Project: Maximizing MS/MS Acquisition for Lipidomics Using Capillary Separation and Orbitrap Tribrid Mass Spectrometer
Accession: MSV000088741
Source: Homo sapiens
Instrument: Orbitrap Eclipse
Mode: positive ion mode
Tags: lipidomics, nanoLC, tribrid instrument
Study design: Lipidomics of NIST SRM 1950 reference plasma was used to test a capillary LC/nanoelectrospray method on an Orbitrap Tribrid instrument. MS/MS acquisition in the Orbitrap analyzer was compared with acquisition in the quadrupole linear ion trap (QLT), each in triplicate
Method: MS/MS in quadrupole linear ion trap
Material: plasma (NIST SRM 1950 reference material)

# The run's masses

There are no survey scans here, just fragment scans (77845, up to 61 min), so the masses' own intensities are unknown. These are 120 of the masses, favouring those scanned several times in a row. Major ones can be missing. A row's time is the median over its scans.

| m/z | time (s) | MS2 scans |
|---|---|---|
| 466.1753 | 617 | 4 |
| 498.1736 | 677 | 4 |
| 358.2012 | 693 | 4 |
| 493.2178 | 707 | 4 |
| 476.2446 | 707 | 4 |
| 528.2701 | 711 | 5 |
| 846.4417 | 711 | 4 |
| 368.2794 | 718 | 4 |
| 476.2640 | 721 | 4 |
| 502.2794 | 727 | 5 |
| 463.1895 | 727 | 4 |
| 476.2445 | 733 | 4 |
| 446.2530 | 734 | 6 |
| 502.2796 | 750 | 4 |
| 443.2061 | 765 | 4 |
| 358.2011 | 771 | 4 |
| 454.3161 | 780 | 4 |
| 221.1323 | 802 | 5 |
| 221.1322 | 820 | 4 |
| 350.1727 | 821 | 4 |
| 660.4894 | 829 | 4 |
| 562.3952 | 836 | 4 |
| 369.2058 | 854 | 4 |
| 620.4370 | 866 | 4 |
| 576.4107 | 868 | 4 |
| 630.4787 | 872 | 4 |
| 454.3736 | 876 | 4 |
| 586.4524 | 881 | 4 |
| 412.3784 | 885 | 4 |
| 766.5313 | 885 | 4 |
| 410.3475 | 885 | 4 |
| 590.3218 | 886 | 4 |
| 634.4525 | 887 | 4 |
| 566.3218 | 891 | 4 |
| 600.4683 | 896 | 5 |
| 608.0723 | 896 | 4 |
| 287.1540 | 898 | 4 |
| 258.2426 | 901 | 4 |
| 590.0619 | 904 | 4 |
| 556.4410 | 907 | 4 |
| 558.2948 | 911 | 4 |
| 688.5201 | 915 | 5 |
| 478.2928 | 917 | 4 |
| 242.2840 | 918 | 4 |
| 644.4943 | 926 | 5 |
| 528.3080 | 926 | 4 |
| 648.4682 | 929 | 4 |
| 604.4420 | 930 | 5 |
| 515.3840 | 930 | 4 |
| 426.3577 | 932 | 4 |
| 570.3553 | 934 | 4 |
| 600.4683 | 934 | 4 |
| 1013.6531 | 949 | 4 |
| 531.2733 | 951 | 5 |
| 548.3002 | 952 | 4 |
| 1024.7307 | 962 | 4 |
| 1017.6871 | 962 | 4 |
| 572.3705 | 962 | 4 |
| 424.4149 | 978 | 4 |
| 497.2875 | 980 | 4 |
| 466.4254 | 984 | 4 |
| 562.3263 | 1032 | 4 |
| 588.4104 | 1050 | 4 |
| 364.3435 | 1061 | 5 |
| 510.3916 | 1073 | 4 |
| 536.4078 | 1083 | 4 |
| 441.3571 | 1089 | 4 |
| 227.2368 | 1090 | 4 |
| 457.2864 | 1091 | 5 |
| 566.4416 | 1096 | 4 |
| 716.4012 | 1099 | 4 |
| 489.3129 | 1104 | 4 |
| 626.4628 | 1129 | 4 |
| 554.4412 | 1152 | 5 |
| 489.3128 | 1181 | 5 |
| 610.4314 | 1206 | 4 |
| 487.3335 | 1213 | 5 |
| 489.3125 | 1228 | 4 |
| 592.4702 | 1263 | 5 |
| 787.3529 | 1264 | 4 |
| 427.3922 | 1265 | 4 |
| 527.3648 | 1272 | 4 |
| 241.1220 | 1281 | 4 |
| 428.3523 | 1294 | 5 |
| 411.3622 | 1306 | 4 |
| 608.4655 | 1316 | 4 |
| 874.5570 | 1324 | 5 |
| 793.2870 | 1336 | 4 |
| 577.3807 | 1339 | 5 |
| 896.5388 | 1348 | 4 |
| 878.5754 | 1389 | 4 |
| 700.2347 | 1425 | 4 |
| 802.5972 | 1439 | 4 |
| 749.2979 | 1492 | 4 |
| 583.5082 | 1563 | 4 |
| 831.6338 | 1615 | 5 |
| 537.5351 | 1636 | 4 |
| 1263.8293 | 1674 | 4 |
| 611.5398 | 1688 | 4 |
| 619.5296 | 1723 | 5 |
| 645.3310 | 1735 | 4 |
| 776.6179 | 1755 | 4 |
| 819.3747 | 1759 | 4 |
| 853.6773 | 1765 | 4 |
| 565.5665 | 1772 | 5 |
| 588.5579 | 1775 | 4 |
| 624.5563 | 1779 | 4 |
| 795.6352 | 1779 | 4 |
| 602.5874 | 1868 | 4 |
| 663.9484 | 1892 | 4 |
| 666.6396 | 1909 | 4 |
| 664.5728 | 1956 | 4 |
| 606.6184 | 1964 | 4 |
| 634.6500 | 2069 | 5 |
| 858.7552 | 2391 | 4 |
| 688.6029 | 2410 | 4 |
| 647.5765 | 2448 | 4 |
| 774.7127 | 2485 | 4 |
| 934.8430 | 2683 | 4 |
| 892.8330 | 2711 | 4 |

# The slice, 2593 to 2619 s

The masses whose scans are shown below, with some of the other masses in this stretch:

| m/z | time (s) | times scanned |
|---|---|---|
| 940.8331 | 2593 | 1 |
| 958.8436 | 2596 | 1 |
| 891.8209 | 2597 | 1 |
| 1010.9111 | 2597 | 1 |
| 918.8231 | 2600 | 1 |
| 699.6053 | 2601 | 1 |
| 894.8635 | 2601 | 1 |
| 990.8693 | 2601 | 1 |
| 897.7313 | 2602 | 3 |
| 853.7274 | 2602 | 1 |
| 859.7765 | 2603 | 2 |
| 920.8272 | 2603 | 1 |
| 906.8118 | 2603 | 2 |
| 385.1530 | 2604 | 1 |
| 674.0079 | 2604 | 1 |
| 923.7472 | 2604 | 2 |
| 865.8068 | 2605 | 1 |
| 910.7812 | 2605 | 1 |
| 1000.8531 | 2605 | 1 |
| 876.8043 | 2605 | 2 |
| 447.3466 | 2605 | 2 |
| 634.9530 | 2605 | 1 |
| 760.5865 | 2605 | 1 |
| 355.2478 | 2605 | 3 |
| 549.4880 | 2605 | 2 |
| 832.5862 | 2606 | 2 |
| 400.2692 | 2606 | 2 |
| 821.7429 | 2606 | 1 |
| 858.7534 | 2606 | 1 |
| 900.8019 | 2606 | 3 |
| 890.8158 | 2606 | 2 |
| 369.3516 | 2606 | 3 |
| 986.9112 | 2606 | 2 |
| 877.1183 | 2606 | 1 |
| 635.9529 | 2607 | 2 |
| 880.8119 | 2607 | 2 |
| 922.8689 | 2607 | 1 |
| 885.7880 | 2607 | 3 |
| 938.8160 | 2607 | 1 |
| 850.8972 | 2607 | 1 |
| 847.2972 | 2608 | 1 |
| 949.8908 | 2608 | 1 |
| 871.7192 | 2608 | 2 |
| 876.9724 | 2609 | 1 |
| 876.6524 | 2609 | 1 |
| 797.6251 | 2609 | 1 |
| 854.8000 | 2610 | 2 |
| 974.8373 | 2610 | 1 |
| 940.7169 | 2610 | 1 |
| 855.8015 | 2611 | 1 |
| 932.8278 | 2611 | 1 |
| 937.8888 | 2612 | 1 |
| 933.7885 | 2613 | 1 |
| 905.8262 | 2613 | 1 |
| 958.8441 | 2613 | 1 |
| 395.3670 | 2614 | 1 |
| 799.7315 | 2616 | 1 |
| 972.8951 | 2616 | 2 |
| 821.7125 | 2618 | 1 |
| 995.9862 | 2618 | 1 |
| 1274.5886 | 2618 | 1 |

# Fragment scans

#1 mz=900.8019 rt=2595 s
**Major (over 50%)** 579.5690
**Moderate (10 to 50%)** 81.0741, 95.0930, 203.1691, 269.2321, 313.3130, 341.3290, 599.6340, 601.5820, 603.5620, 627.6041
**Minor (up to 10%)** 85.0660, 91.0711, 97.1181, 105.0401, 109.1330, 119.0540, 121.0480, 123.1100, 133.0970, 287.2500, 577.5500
Composition C57H106NO6+; not identified further.

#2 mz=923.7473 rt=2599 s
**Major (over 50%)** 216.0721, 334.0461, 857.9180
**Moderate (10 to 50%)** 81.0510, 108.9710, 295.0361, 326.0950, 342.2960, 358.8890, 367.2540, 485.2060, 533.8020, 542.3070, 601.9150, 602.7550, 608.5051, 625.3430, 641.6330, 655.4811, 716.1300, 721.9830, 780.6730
Tentative composition C57H104KO6+. Another ion of the same compound would help confirm this. Some main peaks are unassigned, so the spectrum may be mixed.

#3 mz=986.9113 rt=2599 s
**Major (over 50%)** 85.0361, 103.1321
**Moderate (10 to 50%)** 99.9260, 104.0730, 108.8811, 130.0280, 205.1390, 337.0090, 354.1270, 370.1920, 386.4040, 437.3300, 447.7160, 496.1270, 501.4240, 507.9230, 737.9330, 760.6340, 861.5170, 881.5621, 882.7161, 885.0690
Tentative composition C63H120NO6+. Some main peaks are unassigned, so the spectrum may be mixed.

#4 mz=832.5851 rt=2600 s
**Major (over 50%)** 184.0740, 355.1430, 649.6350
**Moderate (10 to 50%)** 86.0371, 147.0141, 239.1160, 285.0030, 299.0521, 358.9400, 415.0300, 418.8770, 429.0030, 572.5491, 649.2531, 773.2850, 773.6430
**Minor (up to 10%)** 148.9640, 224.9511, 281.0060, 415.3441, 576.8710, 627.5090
PC 40:7, C48H82NO8P, [M+H]+; phosphatidylcholine by its class-specific fragments.

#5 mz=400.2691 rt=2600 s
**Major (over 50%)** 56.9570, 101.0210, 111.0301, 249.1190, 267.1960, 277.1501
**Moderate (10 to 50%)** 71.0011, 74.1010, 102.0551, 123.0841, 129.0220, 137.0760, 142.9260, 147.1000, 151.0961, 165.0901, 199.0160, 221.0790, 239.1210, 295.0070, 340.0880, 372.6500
Tentative composition C21H38NO6+.

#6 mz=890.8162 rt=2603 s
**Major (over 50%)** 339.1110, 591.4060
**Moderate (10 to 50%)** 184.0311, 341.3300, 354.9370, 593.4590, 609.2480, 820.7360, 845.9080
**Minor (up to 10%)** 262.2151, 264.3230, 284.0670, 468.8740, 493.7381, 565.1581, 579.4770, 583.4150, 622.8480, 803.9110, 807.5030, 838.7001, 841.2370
Tentative composition C56H108NO6+.

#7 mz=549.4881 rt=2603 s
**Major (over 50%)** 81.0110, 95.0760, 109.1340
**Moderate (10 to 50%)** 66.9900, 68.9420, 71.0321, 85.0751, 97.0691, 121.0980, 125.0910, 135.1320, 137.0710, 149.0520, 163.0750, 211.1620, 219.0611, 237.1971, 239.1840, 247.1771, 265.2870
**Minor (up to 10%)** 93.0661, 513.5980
Tentative composition C35H65O4+.

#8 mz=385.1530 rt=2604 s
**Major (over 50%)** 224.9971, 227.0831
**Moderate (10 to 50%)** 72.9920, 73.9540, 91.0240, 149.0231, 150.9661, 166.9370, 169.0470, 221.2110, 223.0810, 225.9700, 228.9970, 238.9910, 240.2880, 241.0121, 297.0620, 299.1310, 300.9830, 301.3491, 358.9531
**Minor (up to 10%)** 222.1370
No annotation.

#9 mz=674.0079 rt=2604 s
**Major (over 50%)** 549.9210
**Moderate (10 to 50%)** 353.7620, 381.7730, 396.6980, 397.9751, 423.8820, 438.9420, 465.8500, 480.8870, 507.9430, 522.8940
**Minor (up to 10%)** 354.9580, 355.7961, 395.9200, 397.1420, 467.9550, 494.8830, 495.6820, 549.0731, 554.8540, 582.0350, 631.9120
Reads as inorganic or metal-containing ion.

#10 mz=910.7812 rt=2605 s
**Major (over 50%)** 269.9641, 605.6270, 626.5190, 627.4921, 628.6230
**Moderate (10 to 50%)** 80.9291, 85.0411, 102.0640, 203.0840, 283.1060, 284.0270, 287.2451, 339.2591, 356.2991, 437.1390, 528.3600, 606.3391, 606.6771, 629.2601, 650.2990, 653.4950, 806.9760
Tentative composition C56H105NNaO6+. Another ion of the same compound would help confirm this.

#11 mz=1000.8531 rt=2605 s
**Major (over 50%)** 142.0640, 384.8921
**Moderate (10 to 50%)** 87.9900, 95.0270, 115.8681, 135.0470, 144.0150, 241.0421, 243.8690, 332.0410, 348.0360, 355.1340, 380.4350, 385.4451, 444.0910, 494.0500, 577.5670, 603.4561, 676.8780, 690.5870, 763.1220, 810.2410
Tentative composition C60H115NNaO8+. Another ion of the same compound would help confirm this.

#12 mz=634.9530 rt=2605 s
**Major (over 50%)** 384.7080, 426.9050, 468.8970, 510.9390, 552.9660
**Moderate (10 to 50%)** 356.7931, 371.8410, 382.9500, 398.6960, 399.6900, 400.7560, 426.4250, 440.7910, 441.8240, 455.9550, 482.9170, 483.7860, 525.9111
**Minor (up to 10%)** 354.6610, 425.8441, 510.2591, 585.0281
Reads as inorganic or metal-containing ion.

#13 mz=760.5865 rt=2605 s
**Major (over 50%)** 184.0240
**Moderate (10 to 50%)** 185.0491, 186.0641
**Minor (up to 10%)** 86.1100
Likely the lipid PC 34:1 (C42H82NO8P, [M+H]+). This scan alone may not settle the call.

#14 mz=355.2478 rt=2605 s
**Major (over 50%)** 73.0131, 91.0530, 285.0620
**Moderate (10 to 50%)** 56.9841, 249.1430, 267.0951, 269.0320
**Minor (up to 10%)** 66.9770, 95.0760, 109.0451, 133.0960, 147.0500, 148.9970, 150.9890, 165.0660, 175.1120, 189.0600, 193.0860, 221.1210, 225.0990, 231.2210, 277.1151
Reads as siloxane background ion. This scan alone may not settle the call.

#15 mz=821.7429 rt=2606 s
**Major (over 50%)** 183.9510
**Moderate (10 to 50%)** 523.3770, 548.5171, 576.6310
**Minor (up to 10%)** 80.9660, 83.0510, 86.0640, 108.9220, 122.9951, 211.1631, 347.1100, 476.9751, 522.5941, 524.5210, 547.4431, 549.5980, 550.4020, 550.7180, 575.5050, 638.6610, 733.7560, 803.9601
Tentative composition C51H98NO6+. The selected precursor is its M+1 isotope peak.

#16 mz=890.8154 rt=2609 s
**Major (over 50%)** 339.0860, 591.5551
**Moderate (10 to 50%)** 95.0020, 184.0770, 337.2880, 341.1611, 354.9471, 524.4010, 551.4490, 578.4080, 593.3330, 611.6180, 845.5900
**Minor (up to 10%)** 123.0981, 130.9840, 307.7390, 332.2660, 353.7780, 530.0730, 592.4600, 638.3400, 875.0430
Tentative composition C56H108NO6+.

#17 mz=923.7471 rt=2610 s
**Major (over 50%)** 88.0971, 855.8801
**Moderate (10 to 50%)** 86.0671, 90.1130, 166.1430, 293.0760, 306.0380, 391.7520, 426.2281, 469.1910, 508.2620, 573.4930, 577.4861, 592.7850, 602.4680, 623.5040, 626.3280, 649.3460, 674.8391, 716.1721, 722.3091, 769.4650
Tentative composition C57H104KO6+. Another ion of the same compound would help confirm this. Some main peaks are unassigned, so the spectrum may be mixed.

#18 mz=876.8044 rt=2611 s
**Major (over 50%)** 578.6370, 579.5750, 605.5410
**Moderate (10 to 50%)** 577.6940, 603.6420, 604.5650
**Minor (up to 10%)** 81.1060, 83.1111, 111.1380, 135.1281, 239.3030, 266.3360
Tentative composition C55H106NO6+. This scan alone may not settle the call.

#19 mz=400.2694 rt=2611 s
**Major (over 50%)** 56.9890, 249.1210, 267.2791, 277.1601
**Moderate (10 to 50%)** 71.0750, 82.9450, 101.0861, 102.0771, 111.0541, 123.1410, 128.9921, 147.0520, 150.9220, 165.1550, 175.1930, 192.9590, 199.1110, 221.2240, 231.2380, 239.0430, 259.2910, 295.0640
Tentative composition C21H38NO6+. This scan alone may not settle the call. Some main peaks are unassigned, so the spectrum may be mixed.

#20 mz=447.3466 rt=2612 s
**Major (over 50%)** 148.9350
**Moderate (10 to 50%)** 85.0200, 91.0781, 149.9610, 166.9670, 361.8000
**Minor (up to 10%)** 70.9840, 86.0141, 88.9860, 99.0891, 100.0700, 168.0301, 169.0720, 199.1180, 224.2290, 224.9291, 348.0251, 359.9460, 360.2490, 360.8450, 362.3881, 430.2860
Tentative composition C28H47O4+. Some main peaks are unassigned, so the spectrum may be mixed.

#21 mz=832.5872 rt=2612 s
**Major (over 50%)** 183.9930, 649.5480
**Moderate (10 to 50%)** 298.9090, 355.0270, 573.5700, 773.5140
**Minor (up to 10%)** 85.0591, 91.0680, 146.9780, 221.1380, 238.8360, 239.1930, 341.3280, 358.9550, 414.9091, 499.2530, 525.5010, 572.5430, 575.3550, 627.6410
Tentative composition C48H83NO8P+. This scan alone may not settle the call.

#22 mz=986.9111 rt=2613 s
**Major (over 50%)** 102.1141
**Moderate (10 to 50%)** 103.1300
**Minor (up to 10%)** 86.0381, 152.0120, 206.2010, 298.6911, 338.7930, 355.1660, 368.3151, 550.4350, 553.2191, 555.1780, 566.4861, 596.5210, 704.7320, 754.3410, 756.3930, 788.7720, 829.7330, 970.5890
Tentative composition C63H120NO6+. Some main peaks are unassigned, so the spectrum may be mixed.

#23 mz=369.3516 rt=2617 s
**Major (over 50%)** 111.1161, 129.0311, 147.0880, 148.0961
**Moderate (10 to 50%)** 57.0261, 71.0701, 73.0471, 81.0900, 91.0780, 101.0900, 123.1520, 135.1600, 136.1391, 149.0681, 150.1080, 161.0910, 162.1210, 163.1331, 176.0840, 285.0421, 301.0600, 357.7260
Tentative composition C27H45+. Possibly formed in the source. Some main peaks are unassigned, so the spectrum may be mixed.

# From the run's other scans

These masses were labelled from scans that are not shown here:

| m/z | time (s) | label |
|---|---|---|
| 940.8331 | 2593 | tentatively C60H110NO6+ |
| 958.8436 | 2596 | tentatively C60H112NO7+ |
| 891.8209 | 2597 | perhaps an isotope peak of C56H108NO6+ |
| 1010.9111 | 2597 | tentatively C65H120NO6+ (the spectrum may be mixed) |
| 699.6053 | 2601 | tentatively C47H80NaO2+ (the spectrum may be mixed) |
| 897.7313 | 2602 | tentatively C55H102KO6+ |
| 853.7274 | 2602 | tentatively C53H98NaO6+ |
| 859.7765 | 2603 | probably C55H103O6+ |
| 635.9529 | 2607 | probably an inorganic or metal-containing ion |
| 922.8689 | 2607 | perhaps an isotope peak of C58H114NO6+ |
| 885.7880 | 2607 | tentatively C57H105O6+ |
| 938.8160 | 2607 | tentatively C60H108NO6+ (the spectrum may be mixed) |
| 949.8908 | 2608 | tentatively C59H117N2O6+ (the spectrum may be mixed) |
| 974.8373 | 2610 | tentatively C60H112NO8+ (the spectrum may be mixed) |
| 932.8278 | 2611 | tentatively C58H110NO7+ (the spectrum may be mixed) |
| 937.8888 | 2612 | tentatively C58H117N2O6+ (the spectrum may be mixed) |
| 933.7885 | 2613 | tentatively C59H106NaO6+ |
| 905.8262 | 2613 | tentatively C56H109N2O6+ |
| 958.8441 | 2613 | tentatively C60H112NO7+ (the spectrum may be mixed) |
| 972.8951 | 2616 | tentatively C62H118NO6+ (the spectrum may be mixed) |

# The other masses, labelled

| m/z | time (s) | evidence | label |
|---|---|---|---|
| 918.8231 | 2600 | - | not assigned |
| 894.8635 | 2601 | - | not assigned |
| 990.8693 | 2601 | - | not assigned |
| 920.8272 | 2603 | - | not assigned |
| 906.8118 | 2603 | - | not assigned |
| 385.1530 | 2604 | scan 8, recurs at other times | not assigned (perhaps background, or a peak's tail) |
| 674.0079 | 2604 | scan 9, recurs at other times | probably an inorganic or metal-containing ion (perhaps background, or a peak's tail) |
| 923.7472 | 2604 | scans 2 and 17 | tentatively C57H104KO6+ (the spectrum may be mixed) |
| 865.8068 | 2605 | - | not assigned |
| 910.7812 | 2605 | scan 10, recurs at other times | tentatively C56H105NNaO6+ (perhaps background, or a peak's tail) |
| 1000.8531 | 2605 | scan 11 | tentatively C60H115NNaO8+ |
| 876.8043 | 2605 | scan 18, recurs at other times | tentatively C55H106NO6+ (perhaps background, or a peak's tail) |
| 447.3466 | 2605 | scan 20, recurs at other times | tentatively C28H47O4+ (the spectrum may be mixed) (perhaps background, or a peak's tail) |
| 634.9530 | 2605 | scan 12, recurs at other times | probably an inorganic or metal-containing ion (perhaps background, or a peak's tail) |
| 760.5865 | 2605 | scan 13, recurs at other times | likely PC 34:1, C42H82NO8P [M+H]+ (perhaps background, or a peak's tail) |
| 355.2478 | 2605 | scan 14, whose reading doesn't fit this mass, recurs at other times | not assigned (perhaps background, or a peak's tail) |
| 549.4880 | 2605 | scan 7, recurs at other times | tentatively C35H65O4+ (perhaps background, or a peak's tail) |
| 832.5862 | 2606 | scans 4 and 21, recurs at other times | PC 40:7, C48H82NO8P [M+H]+ (perhaps background, or a peak's tail) |
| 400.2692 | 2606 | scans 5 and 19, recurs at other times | tentatively C21H38NO6+ (perhaps background, or a peak's tail) |
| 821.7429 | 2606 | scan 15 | perhaps an isotope peak of C51H98NO6+ |
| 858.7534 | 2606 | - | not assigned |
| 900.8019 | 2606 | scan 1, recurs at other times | C57H106NO6+ (perhaps background, or a peak's tail) |
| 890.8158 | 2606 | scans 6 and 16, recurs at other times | tentatively C56H108NO6+ (perhaps background, or a peak's tail) |
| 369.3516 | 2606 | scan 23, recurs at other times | tentatively C27H45+ (the spectrum may be mixed) (perhaps background, or a peak's tail) |
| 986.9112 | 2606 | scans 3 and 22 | tentatively C63H120NO6+ (the spectrum may be mixed) |
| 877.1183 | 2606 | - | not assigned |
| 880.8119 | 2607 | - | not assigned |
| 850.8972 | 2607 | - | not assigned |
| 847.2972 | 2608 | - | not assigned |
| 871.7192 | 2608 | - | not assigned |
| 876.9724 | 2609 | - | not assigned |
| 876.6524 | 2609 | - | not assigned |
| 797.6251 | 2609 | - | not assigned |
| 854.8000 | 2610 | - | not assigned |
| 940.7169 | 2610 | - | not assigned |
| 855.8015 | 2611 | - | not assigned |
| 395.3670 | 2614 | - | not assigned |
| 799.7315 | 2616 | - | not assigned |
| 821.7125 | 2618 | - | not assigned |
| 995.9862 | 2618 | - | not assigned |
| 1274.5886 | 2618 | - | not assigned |